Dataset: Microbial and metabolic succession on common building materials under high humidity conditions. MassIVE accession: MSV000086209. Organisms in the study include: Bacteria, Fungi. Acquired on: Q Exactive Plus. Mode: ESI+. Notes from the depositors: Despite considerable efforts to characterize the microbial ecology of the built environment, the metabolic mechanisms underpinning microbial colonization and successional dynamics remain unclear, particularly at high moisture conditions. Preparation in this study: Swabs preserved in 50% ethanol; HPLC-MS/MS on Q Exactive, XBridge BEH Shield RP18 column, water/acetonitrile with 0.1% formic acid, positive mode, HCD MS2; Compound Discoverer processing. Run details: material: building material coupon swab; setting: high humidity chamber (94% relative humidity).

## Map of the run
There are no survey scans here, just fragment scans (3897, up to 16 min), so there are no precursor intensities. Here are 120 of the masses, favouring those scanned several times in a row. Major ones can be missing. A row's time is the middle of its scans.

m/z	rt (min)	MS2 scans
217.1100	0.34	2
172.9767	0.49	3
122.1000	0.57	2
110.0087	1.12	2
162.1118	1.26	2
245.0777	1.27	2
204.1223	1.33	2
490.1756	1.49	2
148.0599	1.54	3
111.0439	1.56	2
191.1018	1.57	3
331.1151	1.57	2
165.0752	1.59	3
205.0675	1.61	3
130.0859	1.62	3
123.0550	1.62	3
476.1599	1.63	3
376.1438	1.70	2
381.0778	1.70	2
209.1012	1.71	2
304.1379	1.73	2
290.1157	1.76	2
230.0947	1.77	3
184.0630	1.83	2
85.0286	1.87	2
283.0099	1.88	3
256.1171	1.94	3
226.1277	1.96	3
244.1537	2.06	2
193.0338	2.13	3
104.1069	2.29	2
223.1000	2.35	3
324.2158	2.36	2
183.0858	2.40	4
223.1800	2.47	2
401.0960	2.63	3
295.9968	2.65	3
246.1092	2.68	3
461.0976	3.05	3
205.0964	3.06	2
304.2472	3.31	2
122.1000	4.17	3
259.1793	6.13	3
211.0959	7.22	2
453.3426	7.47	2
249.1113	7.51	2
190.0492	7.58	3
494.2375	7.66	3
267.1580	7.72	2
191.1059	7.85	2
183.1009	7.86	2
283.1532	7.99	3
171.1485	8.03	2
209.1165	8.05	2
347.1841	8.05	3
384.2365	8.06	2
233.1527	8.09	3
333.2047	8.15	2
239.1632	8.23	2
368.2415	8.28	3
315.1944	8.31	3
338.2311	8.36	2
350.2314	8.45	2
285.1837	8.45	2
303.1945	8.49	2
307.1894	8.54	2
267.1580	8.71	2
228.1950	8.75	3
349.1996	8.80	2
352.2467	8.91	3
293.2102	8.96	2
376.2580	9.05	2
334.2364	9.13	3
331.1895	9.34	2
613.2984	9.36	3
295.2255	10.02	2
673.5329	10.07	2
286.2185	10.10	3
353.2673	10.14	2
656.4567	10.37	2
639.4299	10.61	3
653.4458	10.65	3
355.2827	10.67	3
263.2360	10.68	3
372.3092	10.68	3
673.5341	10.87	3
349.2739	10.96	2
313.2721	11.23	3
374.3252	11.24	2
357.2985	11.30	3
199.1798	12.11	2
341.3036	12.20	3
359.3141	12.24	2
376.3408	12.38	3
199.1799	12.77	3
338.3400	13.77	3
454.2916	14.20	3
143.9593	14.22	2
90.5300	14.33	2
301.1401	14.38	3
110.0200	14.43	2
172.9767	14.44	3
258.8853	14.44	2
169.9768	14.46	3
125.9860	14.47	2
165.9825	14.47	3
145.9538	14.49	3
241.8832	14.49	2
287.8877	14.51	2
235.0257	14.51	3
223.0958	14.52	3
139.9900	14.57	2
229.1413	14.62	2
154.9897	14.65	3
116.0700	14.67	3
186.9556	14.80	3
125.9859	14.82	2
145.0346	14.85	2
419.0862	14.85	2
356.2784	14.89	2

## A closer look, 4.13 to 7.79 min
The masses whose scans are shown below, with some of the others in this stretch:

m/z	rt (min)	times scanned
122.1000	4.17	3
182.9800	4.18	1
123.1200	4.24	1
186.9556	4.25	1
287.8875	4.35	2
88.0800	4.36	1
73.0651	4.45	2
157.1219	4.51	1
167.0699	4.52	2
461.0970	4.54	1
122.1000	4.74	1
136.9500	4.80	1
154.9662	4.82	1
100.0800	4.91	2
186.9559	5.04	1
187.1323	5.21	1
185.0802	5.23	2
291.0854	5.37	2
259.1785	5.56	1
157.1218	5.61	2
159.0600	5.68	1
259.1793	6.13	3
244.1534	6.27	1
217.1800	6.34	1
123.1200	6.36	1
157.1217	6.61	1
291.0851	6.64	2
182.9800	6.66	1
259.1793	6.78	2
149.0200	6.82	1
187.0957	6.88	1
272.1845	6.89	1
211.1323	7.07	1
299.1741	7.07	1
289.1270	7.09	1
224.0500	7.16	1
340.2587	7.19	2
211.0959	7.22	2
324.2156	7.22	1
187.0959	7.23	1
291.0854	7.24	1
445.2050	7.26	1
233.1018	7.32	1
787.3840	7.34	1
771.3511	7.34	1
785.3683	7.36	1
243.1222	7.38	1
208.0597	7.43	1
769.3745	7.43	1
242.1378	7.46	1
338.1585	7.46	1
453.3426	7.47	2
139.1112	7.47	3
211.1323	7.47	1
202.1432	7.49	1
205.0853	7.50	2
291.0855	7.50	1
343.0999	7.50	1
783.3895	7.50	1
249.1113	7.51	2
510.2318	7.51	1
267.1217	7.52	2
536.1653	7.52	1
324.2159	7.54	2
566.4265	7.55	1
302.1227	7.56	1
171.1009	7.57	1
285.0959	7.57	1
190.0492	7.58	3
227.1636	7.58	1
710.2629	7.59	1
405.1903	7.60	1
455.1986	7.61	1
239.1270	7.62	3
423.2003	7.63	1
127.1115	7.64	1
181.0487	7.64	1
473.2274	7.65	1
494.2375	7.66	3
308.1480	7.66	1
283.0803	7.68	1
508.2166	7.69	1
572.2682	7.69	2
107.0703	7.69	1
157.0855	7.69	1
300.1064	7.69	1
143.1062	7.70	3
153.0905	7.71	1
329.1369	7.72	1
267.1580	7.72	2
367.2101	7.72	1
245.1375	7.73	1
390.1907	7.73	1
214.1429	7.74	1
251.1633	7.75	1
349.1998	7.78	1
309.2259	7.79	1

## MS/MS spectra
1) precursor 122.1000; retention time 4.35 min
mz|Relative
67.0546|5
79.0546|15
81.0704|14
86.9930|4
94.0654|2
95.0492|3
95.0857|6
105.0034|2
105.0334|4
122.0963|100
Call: No confident match or formula.

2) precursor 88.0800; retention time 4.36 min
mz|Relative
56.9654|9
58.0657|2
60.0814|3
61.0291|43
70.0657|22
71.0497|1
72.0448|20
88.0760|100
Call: Not annotated.

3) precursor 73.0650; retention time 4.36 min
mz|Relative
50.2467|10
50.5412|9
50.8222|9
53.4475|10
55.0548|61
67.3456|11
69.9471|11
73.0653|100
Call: Best ion formula, uncertain: C4H9O+.

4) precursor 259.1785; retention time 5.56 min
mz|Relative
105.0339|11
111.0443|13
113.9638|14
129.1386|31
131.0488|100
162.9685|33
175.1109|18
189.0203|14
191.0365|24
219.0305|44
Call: Ion C16H23N2O+, likely [M+H]+ of C16H22N2O; structure open. Confidence 0.80. Likely class: Cinnamic acids and derivatives.
Peak formulas, by exact mass:
m/z 175.1109 C12H15O+ (C4H8N2 lost)
m/z 131.0488 C9H7O+ (C7H16N2 lost)
m/z 129.1386 C7H17N2+ (C9H6O lost)
m/z 105.0339 C7H5O+ (C9H18N2 lost)
Chance of each structure for C16H22N2O [M+H]+:
0.21 CC1CN(C(=O)C=Cc2ccccc2)C(C)CN1C
0.04 3-phenyl-N-propyl-N-pyrrolidin-3-ylprop-2-enamide, CCCN(C(=O)C=Cc1ccccc1)C1CCNC1
0.04 N-methyl-N-(1-methylpiperidin-4-yl)-3-phenylprop-2-enamide, CN1CCC(N(C)C(=O)C=Cc2ccccc2)CC1
0.04 3-phenyl-1-(4-propylpiperazin-1-yl)prop-2-en-1-one, CCCN1CCN(C(=O)C=Cc2ccccc2)CC1
0.67 none of these

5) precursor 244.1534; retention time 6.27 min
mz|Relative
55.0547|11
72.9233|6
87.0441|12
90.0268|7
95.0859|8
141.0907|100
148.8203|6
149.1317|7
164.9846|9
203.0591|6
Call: Ion C12H22NO4+, likely [M+NH4]+ of C12H18O4; structure open. Confidence 0.94. Likely class: Carboxylic acids and derivatives.
Peak formulas, by exact mass:
m/z 149.1317 C11H17+ (CH5NO4 lost)
m/z 141.0907 C8H13O2+ (C4H9NO2 lost)
m/z 95.0859 C7H11+ (C5H11NO4 lost)
m/z 87.0441 C4H7O2+ (C8H15NO2 lost)
m/z 55.0547 C4H7+ (C8H15NO4 lost)
Chance of each structure for C12H18O4 [M+NH4]+:
0.20 1,3-Butyleneglycol dimethacrylate, C=C(C)C(=O)OCCC(C)OC(=O)C(=C)C
0.17 Butane-1,4-diyl bis(2-methylprop-2-enoate), C=C(C)C(=O)OCCCCOC(=O)C(=C)C
0.63 none of these

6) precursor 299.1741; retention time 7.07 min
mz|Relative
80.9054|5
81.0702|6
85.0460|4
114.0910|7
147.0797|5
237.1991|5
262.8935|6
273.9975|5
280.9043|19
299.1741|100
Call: Best ion formula, uncertain: C18H23N2O2+. This scan alone may not settle the call.

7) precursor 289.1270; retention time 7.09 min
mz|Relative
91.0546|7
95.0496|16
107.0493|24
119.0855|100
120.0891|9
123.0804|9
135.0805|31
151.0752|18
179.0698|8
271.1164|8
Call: Ion C13H21O7+, likely [M+H]+ of C13H20O7; structure open. Confidence 0.75.
Peak formulas, by exact mass:
m/z 271.1164 C13H19O6+ (H2O lost)
m/z 179.0698 C10H11O3+
m/z 151.0752 C9H11O2+ (C4H10O5 lost)
m/z 135.0805 C9H11O+ (C4H10O6 lost)
m/z 123.0804 C8H11O+ (C5H10O6 lost)
m/z 119.0855 C9H11+ (C4H10O7 lost)
m/z 107.0493 C7H7O+ (C6H14O6 lost)
m/z 95.0496 C6H7O+ (C7H14O6 lost)
m/z 91.0546 C7H7+ (C6H14O7 lost)
Chance of each structure for C13H20O7 [M+H]+:
0.10 COC(=O)C1=C2CC(O)C(C)(O)C2C(OC)OC1OC
0.90 none of these

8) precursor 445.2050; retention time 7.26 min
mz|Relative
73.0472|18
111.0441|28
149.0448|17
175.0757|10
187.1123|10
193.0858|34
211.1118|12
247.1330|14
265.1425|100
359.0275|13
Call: C21H32O10, [M+H]+: CC(C=CC1(O)C2(C)COC1(C)CC(OC1OC(CO)C(O)C(O)C1O)C2)=CC(=O)O or an isomer (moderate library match). Class: Prenol lipids.
Peak formulas, by exact mass:
m/z 265.1425 C15H21O4+ (C6H12O6 lost)
m/z 247.1330 C15H19O3+ (C6H14O7 lost)
m/z 211.1118 C15H15O+
m/z 193.0858 C11H13O3+
m/z 187.1123 C13H15O+
m/z 111.0441 C6H7O2+

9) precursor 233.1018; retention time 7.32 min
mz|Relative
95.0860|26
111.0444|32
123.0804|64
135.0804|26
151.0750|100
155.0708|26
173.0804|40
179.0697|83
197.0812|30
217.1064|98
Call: Ion C10H17O6+, likely [M+H]+ of C10H16O6; structure open. Confidence 0.92.
Peak formulas, by exact mass:
m/z 197.0812 C10H13O4+ (2 H2O lost)
m/z 179.0697 C10H11O3+ (3 H2O lost)
m/z 173.0804 C8H13O4+ (C2H4O2 lost)
m/z 155.0708 C8H11O3+ (C2H6O3 lost)
m/z 151.0750 C9H11O2+
m/z 135.0804 C9H11O+
m/z 123.0804 C8H11O+ (C2H6O5 lost)
m/z 111.0444 C6H7O2+ (C4H10O4 lost)
m/z 95.0860 C7H11+ (C3H6O6 lost)

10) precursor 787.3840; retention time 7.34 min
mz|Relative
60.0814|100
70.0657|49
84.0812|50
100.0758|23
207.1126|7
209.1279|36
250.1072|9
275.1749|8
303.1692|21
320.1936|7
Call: Ion C38H55N6O12+, likely [2M+H]+ of C19H27N3O6; structure open. Another ion of the same compound would help confirm this. Confidence 0.74.
Peak formulas, by exact mass:
m/z 320.1936 C12H26N5O5+
m/z 303.1692 C17H23N2O3+
m/z 275.1749 C16H23N2O2+
m/z 250.1072 C13H16NO4+
m/z 209.1279 C11H17N2O2+
m/z 207.1126 C11H15N2O2+
m/z 100.0758 C5H10NO+
m/z 84.0812 C5H10N+
m/z 70.0657 C4H8N+
m/z 60.0814 C3H10N+

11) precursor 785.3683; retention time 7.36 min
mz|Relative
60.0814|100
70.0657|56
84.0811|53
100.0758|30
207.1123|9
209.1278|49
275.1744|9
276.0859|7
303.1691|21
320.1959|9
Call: Low-mass fragments fit 100.0758 C5H10NO+, 84.0811 C5H10N+, 70.0657 C4H8N+, 60.0814 C3H10N+.

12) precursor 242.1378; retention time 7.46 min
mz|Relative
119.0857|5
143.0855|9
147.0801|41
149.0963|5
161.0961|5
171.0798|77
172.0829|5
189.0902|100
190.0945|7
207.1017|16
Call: The ion is C12H20NO4+. Confidence 1.00.
Peak formulas, by exact mass:
m/z 207.1017 C12H15O3+ (H2O + NH3 lost)
m/z 189.0902 C12H13O2+ (2 H2O + NH3 lost)
m/z 171.0798 C12H11O+
m/z 161.0961 C11H13O+
m/z 149.0963 C10H13O+ (C2H7NO3 lost)
m/z 147.0801 C10H11O+
m/z 143.0855 C11H11+
m/z 119.0857 C9H11+ (C3H9NO4 lost)

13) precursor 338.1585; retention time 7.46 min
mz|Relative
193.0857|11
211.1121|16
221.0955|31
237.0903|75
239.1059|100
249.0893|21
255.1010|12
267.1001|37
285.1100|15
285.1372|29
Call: The ion is C17H24NO6+. Confidence 0.96.
Peak formulas, by exact mass:
m/z 285.1372 C17H19NO3+•
m/z 267.1001 C17H15O3+
m/z 255.1010 C16H15O3+
m/z 239.1059 C16H15O2+
m/z 237.0903 C16H13O2+
m/z 221.0955 C16H13O+
m/z 211.1121 C15H15O+
m/z 193.0857 C11H13O3+ (C6H11NO3 lost)

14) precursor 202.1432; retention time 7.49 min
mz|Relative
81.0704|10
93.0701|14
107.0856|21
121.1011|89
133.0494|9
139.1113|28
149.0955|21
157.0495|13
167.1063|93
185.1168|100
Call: Ion C10H20NO3+, likely [M+NH4]+ of C10H16O3; structure open. Confidence 0.98.
Peak formulas, by exact mass:
m/z 185.1168 C10H17O3+ (NH3 lost)
m/z 167.1063 C10H15O2+ (H2O + NH3 lost)
m/z 149.0955 C10H13O+ (2 H2O + NH3 lost)
m/z 139.1113 C9H15O+ (CH5NO2 lost)
m/z 121.1011 C9H13+
m/z 107.0856 C8H11+
m/z 93.0701 C7H9+
m/z 81.0704 C6H9+ (C4H11NO3 lost)

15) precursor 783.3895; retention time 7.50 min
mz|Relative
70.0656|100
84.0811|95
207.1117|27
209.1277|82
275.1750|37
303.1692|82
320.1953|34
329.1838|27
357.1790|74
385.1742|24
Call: Low-mass fragments fit 84.0811 C5H10N+, 70.0656 C4H8N+.

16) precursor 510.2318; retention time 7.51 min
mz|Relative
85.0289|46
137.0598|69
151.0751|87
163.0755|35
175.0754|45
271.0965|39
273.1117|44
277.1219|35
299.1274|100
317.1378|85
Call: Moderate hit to Massonianoside B, c1cc(OC2OC(C)C(O)C(O)C2O)c(OC)cc1C1Oc2c(O)cc(CCCO)cc2C1CO; C25H32O10 as [M+NH4]+. The formula is firmer than the structure. Class: Phenylpropanoids and polyketides > 2-arylbenzofuran flavonoids.
Peak formulas, by exact mass:
m/z 317.1378 C18H21O5+ (C7H15NO5 lost)
m/z 299.1274 C18H19O4+
m/z 273.1117 C16H17O4+
m/z 271.0965 C16H15O4+
m/z 175.0754 C11H11O2+
m/z 163.0755 C10H11O2+
m/z 151.0751 C9H11O2+
m/z 137.0598 C8H9O2+
m/z 85.0289 C4H5O2+

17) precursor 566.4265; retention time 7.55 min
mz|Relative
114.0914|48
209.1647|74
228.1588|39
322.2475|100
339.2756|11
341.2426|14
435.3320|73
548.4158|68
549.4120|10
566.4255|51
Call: Tentatively O=C1CCCCCNC(=O)CCCCCNC(=O)CCCCCNC(=O)CCCCCNC(=O)CCCCCN1 (C30H55N5O5, [M+H]+). Confidence 0.56.
Peak formulas, by exact mass:
m/z 566.4255 C30H56N5O5+ precursor
m/z 548.4158 C30H54N5O4+ (H2O lost)
m/z 435.3320 C24H43N4O3+ (C6H13NO2 lost)
m/z 341.2426 C18H33N2O4+
m/z 339.2756 C18H35N4O2+
m/z 322.2475 C18H32N3O2+
m/z 228.1588 C12H22NO3+
m/z 209.1647 C12H21N2O+
m/z 114.0914 C6H12NO+
Chance of each structure for C30H55N5O5 [M+H]+:
0.56 O=C1CCCCCNC(=O)CCCCCNC(=O)CCCCCNC(=O)CCCCCNC(=O)CCCCCN1
0.44 none of these

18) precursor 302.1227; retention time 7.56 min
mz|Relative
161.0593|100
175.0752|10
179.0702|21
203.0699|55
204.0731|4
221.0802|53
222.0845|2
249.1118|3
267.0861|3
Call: The ion is C13H20NO7+. Confidence 0.99.
Peak formulas, by exact mass:
m/z 221.0802 C12H13O4+
m/z 203.0699 C12H11O3+
m/z 179.0702 C10H11O3+ (C3H9NO4 lost)
m/z 175.0752 C11H11O2+
m/z 161.0593 C10H9O2+

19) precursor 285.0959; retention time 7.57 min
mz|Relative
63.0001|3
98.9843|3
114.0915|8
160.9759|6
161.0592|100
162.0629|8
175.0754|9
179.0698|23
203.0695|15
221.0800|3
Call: The ion is C13H17O7+. Confidence 0.96.
Peak formulas, by exact mass:
m/z 203.0695 C12H11O3+
m/z 179.0698 C10H11O3+ (C3H6O4 lost)
m/z 175.0754 C11H11O2+ (C2H6O5 lost)
m/z 161.0592 C10H9O2+ (C3H8O5 lost)

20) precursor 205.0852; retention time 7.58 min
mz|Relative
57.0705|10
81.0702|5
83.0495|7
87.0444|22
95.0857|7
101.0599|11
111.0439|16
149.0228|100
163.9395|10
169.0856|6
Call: The ion is C12H13O3+. Confidence 1.00.
Peak formulas, by exact mass:
m/z 149.0228 C8H5O3+ (C4H8 lost)
m/z 111.0439 C6H7O2+ (C6H6O lost)
m/z 101.0599 C5H9O2+ (C7H4O lost)
m/z 87.0444 C4H7O2+ (C8H6O lost)
m/z 83.0495 C5H7O+ (C7H6O2 lost)
m/z 81.0702 C6H9+ (C6H4O3 lost)
m/z 57.0705 C4H9+ (C8H4O3 lost)

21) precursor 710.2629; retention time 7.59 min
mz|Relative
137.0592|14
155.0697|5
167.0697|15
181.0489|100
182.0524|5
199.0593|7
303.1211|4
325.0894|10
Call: Ion C33H44NO16+, likely [M+NH4]+ of C33H40O16; structure open. Confidence 0.99. Likely class: Tannins.
Peak formulas, by exact mass:
m/z 303.1211 C17H19O5+
m/z 199.0593 C9H11O5+
m/z 181.0489 C9H9O4+
m/z 167.0697 C9H11O3+
m/z 155.0697 C8H11O3+
m/z 137.0592 C8H9O2+

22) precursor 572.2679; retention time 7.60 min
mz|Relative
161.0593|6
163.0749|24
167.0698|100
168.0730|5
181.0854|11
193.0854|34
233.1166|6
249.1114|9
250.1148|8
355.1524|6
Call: Tentatively Ssioriside, COc1cc(CC(CO)C(COC2OCC(O)C(O)C2O)Cc2cc(OC)c(O)c(OC)c2)cc(OC)c1O or a related isomer (C27H38O12, [M+NH4]+). Confidence 0.68. Likely class: Lignan glycosides.
Peak formulas, by exact mass:
m/z 249.1114 C14H17O4+
m/z 233.1166 C14H17O3+
m/z 193.0854 C11H13O3+
m/z 181.0854 C10H13O3+
m/z 167.0698 C9H11O3+
m/z 163.0749 C10H11O2+
m/z 161.0593 C10H9O2+

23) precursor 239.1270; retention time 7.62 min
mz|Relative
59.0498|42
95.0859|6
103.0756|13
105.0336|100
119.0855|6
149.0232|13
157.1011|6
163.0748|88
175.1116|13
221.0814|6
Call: Ion C13H19O4+, likely [M+H]+ of C13H18O4; structure open. Confidence 0.96.
Peak formulas, by exact mass:
m/z 175.1116 C12H15O+ (CH2O2 + H2O lost)
m/z 163.0748 C10H11O2+ (C3H8O2 lost)
m/z 157.1011 C12H13+
m/z 119.0855 C9H11+ (C4H8O4 lost)
m/z 105.0336 C7H5O+ (C6H14O3 lost)
m/z 103.0756 C5H11O2+ (C8H8O2 lost)
m/z 95.0859 C7H11+ (C6H8O4 lost)
m/z 59.0498 C3H7O+ (C10H12O3 lost)
Chance of each structure for C13H18O4 [M+H]+:
0.14 2-[2-(2-methoxyethoxy)ethoxy]-1-phenylethanone, COCCOCCOCC(=O)c1ccccc1
0.09 1-(2-hydroxypropoxy)propan-2-yl benzoate, CC(O)COCC(C)OC(=O)c1ccccc1
0.77 none of these

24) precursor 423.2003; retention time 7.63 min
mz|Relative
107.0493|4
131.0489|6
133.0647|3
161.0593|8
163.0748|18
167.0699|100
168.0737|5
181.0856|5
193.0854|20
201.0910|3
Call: Tentatively 5,5'-Dimethoxysecoisolariciresinol, COc1cc(CC(CO)C(CO)Cc2cc(OC)c(O)c(OC)c2)cc(OC)c1O (C22H30O8, [M+H]+). Confidence 0.56. Likely class: Dibenzylbutane lignans.
Peak formulas, by exact mass:
m/z 193.0854 C11H13O3+
m/z 181.0856 C10H13O3+
m/z 167.0699 C9H11O3+
m/z 163.0748 C10H11O2+
m/z 161.0593 C10H9O2+
m/z 131.0489 C9H7O+
m/z 107.0493 C7H7O+
Chance of each structure for C22H30O8 [M+H]+:
0.56 5,5'-Dimethoxysecoisolariciresinol, COc1cc(CC(CO)C(CO)Cc2cc(OC)c(O)c(OC)c2)cc(OC)c1O
0.04 COc1cc(CC(O)C(O)CC(O)CCc2cc(OC)c(O)c(OC)c2)ccc1O
0.40 none of these

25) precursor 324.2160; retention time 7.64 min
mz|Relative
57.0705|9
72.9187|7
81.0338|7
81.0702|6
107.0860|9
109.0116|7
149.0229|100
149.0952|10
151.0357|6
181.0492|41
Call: The ion is C18H30NO4+. Confidence 0.98.
Peak formulas, by exact mass:
m/z 181.0492 C9H9O4+ (C9H21N lost)
m/z 149.0952 C10H13O+ (C8H17NO3 lost)
m/z 149.0229 C8H5O3+
m/z 107.0860 C8H11+
m/z 81.0702 C6H9+
m/z 81.0338 C5H5O+
m/z 57.0705 C4H9+
Chance of each structure:
0.16 CCCCCCCC(C)NC(Cc1ccc(O)c(O)c1)C(=O)O as [M+H]+
0.06 Dipentyl phthalate, CCCCCOC(=O)c1ccccc1C(=O)OCCCCC as [M+NH4]+
0.78 none of these

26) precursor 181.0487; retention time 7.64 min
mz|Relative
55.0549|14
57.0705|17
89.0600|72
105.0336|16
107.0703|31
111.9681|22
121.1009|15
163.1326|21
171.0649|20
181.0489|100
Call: Best ion formula, uncertain: C9H9O4+.

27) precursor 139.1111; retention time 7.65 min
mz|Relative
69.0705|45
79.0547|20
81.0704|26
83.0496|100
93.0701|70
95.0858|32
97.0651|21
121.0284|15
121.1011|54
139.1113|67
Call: The ion is C9H15O+. Confidence 1.00.
Peak formulas, by exact mass:
m/z 139.1113 C9H15O+ precursor
m/z 121.1011 C9H13+ (H2O lost)
m/z 97.0651 C6H9O+ (C3H6 lost)
m/z 95.0858 C7H11+ (C2H4O lost)
m/z 93.0701 C7H9+ (C2H6O lost)
m/z 83.0496 C5H7O+ (C4H8 lost)
m/z 81.0704 C6H9+ (C3H6O lost)
m/z 79.0547 C6H7+ (C3H8O lost)
m/z 69.0705 C5H9+ (C4H6O lost)

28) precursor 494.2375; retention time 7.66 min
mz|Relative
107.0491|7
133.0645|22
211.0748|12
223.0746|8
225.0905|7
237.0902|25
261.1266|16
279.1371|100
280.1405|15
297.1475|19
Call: The ion is C25H36NO9+.

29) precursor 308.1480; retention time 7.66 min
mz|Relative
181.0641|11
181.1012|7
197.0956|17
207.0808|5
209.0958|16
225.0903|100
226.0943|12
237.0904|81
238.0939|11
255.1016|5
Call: Ion C16H22NO5+, likely [M+NH4]+ of C16H18O5; structure open. Confidence 0.98.
Peak formulas, by exact mass:
m/z 255.1016 C16H15O3+ (2 H2O + NH3 lost)
m/z 237.0904 C16H13O2+
m/z 225.0903 C15H13O2+
m/z 209.0958 C15H13O+
m/z 207.0808 C15H11O+
m/z 197.0956 C14H13O+
m/z 181.1012 C14H13+
m/z 181.0641 C13H9O+

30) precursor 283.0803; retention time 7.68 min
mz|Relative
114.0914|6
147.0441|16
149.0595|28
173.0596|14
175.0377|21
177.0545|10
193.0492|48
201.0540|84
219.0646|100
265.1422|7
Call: Ion C13H15O7+, likely [M+H]+ of C13H14O7; structure open. Confidence 0.91.
Peak formulas, by exact mass:
m/z 219.0646 C12H11O4+ (CH2O2 + H2O lost)
m/z 201.0540 C12H9O3+
m/z 193.0492 C10H9O4+ (C3H6O3 lost)
m/z 177.0545 C10H9O3+ (C3H6O4 lost)
m/z 173.0596 C11H9O2+ (C2H6O5 lost)
m/z 149.0595 C9H9O2+ (C4H6O5 lost)
m/z 147.0441 C9H7O2+ (C4H8O5 lost)

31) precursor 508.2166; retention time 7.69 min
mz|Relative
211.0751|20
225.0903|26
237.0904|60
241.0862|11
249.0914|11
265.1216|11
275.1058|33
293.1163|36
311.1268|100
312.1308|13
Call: Ion C25H34NO10+, likely [M+NH4]+ of C25H30O10; structure open. Confidence 0.99. Likely class: Diarylheptanoids.
Peak formulas, by exact mass:
m/z 311.1268 C19H19O4+ (C6H15NO6 lost)
m/z 275.1058 C19H15O2+
m/z 265.1216 C18H17O2+
m/z 249.0914 C17H13O2+
m/z 241.0862 C15H13O3+
m/z 237.0904 C16H13O2+
m/z 225.0903 C15H13O2+
m/z 211.0751 C14H11O2+

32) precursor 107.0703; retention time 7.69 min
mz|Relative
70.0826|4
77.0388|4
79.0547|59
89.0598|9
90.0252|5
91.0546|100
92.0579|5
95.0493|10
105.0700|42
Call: The ion is C4H11O3+. This scan alone may not settle the call. Much of the strong signal is not assigned to this ion.

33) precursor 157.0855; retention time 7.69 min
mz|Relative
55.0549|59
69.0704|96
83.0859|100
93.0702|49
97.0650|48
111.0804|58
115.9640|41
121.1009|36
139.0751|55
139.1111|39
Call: The ion is C8H13O3+. This scan alone may not settle the call. Confidence 0.97.
Peak formulas, by exact mass:
m/z 139.0751 C8H11O2+ (H2O lost)
m/z 111.0804 C7H11O+ (CH2O2 lost)
m/z 97.0650 C6H9O+ (C2H4O2 lost)
m/z 93.0702 C7H9+ (CH2O2 + H2O lost)
m/z 83.0859 C6H11+ (C2H2O3 lost)
m/z 69.0704 C5H9+ (C3H4O3 lost)
m/z 55.0549 C4H7+ (C4H6O3 lost)

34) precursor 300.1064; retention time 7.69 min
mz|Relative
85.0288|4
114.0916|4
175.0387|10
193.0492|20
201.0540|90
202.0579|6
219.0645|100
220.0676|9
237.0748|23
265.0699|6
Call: Elutes with scan 30, and the two masses fit one molecule, C13H14O7, as [M+H]+ there and [M+NH4]+ here. That would make the ion C13H18NO7+.
Peak formulas, by exact mass:
m/z 265.0699 C13H13O6+ (H2O + NH3 lost)
m/z 237.0748 C12H13O5+ (CH5NO2 lost)
m/z 219.0645 C12H11O4+
m/z 201.0540 C12H9O3+
m/z 193.0492 C10H9O4+ (C3H9NO3 lost)
m/z 175.0387 C10H7O3+
m/z 85.0288 C4H5O2+

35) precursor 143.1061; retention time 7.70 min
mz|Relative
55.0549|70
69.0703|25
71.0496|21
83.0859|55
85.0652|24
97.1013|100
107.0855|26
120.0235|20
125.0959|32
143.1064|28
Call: Ion C8H15O2+, likely [M+H]+ of C8H14O2; structure open. Confidence 0.81.
Peak formulas, by exact mass:
m/z 143.1064 C8H15O2+ precursor
m/z 125.0959 C8H13O+ (H2O lost)
m/z 107.0855 C8H11+ (2 H2O lost)
m/z 97.1013 C7H13+ (CH2O2 lost)
m/z 85.0652 C5H9O+ (C3H6O lost)
m/z 83.0859 C6H11+ (C2H4O2 lost)
m/z 71.0496 C4H7O+ (C4H8O lost)
m/z 69.0703 C5H9+ (C3H6O2 lost)
m/z 55.0549 C4H7+ (C4H8O2 lost)

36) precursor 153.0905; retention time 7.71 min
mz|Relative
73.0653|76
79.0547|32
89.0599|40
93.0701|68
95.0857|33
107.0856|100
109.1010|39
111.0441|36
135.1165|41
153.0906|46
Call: The ion is C9H13O2+. Confidence 1.00.
Peak formulas, by exact mass:
m/z 153.0906 C9H13O2+ precursor
m/z 111.0441 C6H7O2+ (C3H6 lost)
m/z 109.1010 C8H13+ (CO2 lost)
m/z 107.0856 C8H11+ (CH2O2 lost)
m/z 95.0857 C7H11+ (C2H2O2 lost)
m/z 93.0701 C7H9+ (C2H4O2 lost)
m/z 79.0547 C6H7+ (C3H6O2 lost)
m/z 73.0653 C4H9O+ (C5H4O lost)

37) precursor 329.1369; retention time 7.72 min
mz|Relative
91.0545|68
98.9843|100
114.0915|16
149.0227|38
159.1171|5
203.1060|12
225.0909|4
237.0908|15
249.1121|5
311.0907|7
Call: Ion C19H21O5+, likely [M+H]+ of C19H20O5; structure open. Confidence 0.83.
Peak formulas, by exact mass:
m/z 249.1121 C14H17O4+ (C5H4O lost)
m/z 237.0908 C16H13O2+ (C3H8O3 lost)
m/z 203.1060 C13H15O2+ (C6H6O3 lost)
m/z 159.1171 C12H15+ (C7H6O5 lost)
m/z 149.0227 C8H5O3+ (C11H16O2 lost)
m/z 91.0545 C7H7+
Chance of each structure for C19H20O5 [M+H]+:
0.17 Casuarinondiol, O=C1CCC(O)Cc2ccc(O)c(c2)-c2cc(ccc2O)CC1O
0.07 O=C1CCc2ccc(O)c(c2)-c2cc(ccc2O)CC(O)C(O)C1
0.04 O=C1CCc2ccc(O)c(c2)-c2cc(ccc2O)CC(O)CC1O
0.72 none of these

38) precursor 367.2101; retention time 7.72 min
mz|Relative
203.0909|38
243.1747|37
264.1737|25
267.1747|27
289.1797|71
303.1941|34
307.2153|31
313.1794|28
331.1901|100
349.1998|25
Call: The ion is C20H31O6+. Confidence 0.95.
Peak formulas, by exact mass:
m/z 349.1998 C20H29O5+ (H2O lost)
m/z 331.1901 C20H27O4+ (2 H2O lost)
m/z 313.1794 C20H25O3+ (3 H2O lost)
m/z 303.1941 C19H27O3+ (CH2O2 + H2O lost)
m/z 289.1797 C18H25O3+ (C2H6O3 lost)
m/z 267.1747 C19H23O+
m/z 243.1747 C17H23O+ (C3H8O5 lost)
m/z 203.0909 C9H15O5+ (C11H16O lost)
Chance of each structure for C20H30O6 [M+H]+:
0.11 C=C1C2CCC3C45COC(O)(C(O)C4C(C)(C)CCC5O)C3(C1O)C2O
0.89 none of these

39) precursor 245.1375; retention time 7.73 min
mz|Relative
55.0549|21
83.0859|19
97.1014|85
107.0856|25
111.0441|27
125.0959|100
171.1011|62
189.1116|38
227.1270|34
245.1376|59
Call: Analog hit: Azelaic acid | O=C(O)CCCCCCCC(=O)O | [M+H]+ | delta +56.0262 | +C3H4O. Formula C12H20O5, [M+H]+. The formula is firmer than the structure.
Peak formulas, by exact mass:
m/z 245.1376 C12H21O5+ precursor
m/z 227.1270 C12H19O4+ (H2O lost)
m/z 189.1116 C9H17O4+ (C3H4O lost)
m/z 171.1011 C9H15O3+ (C3H6O2 lost)
m/z 125.0959 C8H13O+ (C4H8O4 lost)
m/z 111.0441 C6H7O2+ (C6H14O3 lost)
m/z 107.0856 C8H11+ (C4H10O5 lost)
m/z 97.1014 C7H13+ (C5H8O5 lost)
m/z 83.0859 C6H11+ (C6H10O5 lost)
m/z 55.0549 C4H7+ (C8H14O5 lost)

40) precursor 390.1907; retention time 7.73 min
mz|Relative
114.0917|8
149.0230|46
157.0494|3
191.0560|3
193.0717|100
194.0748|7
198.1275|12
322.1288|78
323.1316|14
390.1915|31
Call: [M+H]+ of C22H23N5O2, probably Roquefortine C, C=CC(C)(C)C12CC3C(O)=NC(=Cc4cnc[nH]4)C(=O)N3C1Nc1ccccc12. Confidence 0.85. Likely class: Indoles and derivatives.
Peak formulas, by exact mass:
m/z 390.1915 C22H24N5O2+ precursor
m/z 322.1288 C17H16N5O2+ from *C12CC3C(O)=NC(=Cc4cnc[nH]4)C(=O)N3C1Nc1ccccc12
m/z 198.1275 C14H16N+ (C8H8N4O2 lost)
m/z 193.0717 C8H9N4O2+ (C14H15N lost)
m/z 114.0917 C6H12NO+
Chance of each structure for C22H23N5O2 [M+H]+:
0.85 Roquefortine C, C=CC(C)(C)C12CC3C(O)=NC(=Cc4cnc[nH]4)C(=O)N3C1Nc1ccccc12
0.15 none of these

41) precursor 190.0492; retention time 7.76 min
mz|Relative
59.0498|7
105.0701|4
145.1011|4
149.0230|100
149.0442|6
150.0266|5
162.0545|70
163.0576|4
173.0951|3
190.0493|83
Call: The ion is C10H8NO3+. Confidence 0.99.
Peak formulas, by exact mass:
m/z 190.0493 C10H8NO3+ precursor
m/z 162.0545 C9H8NO2+ (CO lost)
m/z 149.0230 C8H5O3+ (C2H3N lost)

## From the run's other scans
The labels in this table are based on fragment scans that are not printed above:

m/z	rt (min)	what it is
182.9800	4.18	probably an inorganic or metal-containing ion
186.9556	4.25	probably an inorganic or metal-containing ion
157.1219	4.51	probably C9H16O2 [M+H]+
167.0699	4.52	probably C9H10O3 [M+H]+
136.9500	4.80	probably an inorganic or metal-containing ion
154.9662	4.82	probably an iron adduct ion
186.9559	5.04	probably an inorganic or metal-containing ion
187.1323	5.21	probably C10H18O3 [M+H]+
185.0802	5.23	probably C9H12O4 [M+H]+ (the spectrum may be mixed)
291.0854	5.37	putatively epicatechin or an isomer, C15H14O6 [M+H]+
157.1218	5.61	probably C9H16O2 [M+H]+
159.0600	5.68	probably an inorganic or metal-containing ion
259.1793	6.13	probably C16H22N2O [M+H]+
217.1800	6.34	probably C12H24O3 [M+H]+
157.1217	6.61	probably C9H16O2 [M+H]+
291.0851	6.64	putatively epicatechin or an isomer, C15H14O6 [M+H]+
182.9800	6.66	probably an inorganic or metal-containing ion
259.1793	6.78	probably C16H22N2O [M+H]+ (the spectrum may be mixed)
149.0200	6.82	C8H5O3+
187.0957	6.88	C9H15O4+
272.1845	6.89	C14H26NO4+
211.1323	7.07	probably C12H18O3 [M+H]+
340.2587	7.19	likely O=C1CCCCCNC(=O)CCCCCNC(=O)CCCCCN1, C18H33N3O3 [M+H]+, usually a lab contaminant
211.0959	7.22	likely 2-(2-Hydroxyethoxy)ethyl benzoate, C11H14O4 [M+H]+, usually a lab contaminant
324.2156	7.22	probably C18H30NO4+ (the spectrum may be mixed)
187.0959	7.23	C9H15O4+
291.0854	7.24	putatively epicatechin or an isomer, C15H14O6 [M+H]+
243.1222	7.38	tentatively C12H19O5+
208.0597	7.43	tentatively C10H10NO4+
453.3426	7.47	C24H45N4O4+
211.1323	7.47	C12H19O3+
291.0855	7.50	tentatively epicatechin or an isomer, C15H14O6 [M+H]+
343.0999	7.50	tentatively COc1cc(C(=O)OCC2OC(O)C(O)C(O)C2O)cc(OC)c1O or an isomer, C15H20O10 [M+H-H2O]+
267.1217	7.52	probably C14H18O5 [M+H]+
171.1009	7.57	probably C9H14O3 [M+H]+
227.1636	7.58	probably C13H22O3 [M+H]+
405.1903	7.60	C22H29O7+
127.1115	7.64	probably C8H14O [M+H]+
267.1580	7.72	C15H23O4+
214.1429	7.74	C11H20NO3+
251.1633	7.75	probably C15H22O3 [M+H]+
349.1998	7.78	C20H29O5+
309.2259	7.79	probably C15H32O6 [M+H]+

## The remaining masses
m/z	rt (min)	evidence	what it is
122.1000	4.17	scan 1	unlabelled
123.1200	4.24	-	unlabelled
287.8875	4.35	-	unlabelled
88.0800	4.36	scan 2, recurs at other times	unlabelled (perhaps background, or a peak's tail)
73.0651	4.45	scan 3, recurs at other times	tentatively C4H9O+ (perhaps background, or a peak's tail)
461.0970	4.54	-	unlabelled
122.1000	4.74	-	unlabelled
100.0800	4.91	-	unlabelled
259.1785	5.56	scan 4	probably C16H22N2O [M+H]+
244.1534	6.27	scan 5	probably C12H18O4 [M+NH4]+
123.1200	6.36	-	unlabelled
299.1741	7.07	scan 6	tentatively C18H23N2O2+
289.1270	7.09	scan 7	probably C13H20O7 [M+H]+
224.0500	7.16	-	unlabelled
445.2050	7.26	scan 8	tentatively CC(C=CC1(O)C2(C)COC1(C)CC(OC1OC(CO)C(O)C(O)C1O)C2)=CC(=O)O or an isomer, C21H32O10 [M+H]+
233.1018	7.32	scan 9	probably C10H16O6 [M+H]+
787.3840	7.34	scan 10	probably C19H27N3O6 [2M+H]+
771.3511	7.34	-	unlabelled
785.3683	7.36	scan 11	unlabelled
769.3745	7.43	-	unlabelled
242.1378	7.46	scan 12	C12H20NO4+
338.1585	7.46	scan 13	C17H24NO6+
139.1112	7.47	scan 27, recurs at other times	C9H15O+ (perhaps background, or a peak's tail)
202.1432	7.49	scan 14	probably C10H16O3 [M+NH4]+
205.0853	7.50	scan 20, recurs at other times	C12H13O3+ (perhaps background, or a peak's tail)
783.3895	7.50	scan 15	unlabelled
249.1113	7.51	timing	probably [M+H-H2O]+ of the molecule that gives 267.1217 (C14H18O5)
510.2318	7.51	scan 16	tentatively Massonianoside B or an isomer, C25H32O10 [M+NH4]+
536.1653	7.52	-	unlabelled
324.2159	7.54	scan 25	C18H30NO4+
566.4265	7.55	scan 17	tentatively O=C1CCCCCNC(=O)CCCCCNC(=O)CCCCCNC(=O)CCCCCNC(=O)CCCCCN1, C30H55N5O5 [M+H]+, usually a lab contaminant
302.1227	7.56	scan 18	C13H20NO7+
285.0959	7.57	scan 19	C13H17O7+
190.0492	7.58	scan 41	C10H8NO3+
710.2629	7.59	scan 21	probably C33H40O16 [M+NH4]+
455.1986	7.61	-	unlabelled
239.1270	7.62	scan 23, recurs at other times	probably C13H18O4 [M+H]+ (perhaps background, or a peak's tail)
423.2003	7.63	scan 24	tentatively 5,5'-Dimethoxysecoisolariciresinol, C22H30O8 [M+H]+
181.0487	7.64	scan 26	tentatively C9H9O4+
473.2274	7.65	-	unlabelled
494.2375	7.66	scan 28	probably C25H36NO9+
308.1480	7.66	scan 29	probably C16H18O5 [M+NH4]+
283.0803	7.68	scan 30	probably C13H14O7 [M+H]+
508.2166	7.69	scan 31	probably C25H30O10 [M+NH4]+
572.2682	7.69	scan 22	tentatively Ssioriside or an isomer, C27H38O12 [M+NH4]+
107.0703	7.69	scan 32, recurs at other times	probably C4H11O3+ (the spectrum may be mixed) (perhaps background, or a peak's tail)
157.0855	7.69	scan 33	probably C8H13O3+
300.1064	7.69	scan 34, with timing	probably [M+NH4]+ of the molecule that gives 283.0803 (C13H14O7)
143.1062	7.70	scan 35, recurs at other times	probably C8H14O2 [M+H]+ (perhaps background, or a peak's tail)
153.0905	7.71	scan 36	C9H13O2+
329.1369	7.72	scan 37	probably C19H20O5 [M+H]+
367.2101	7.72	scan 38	C20H31O6+
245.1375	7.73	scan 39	probably C12H20O5 [M+H]+
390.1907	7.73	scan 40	likely Roquefortine C, C22H23N5O2 [M+H]+

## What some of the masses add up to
- At 7.52 min, 2 masses probably come from one molecule, C14H18O5: 267.1217 [M+H]+ and 249.1113 [M+H-H2O]+.
- At 7.68 min, 2 masses probably come from one molecule, C13H14O7: 283.0803 [M+H]+ and 300.1064 [M+NH4]+.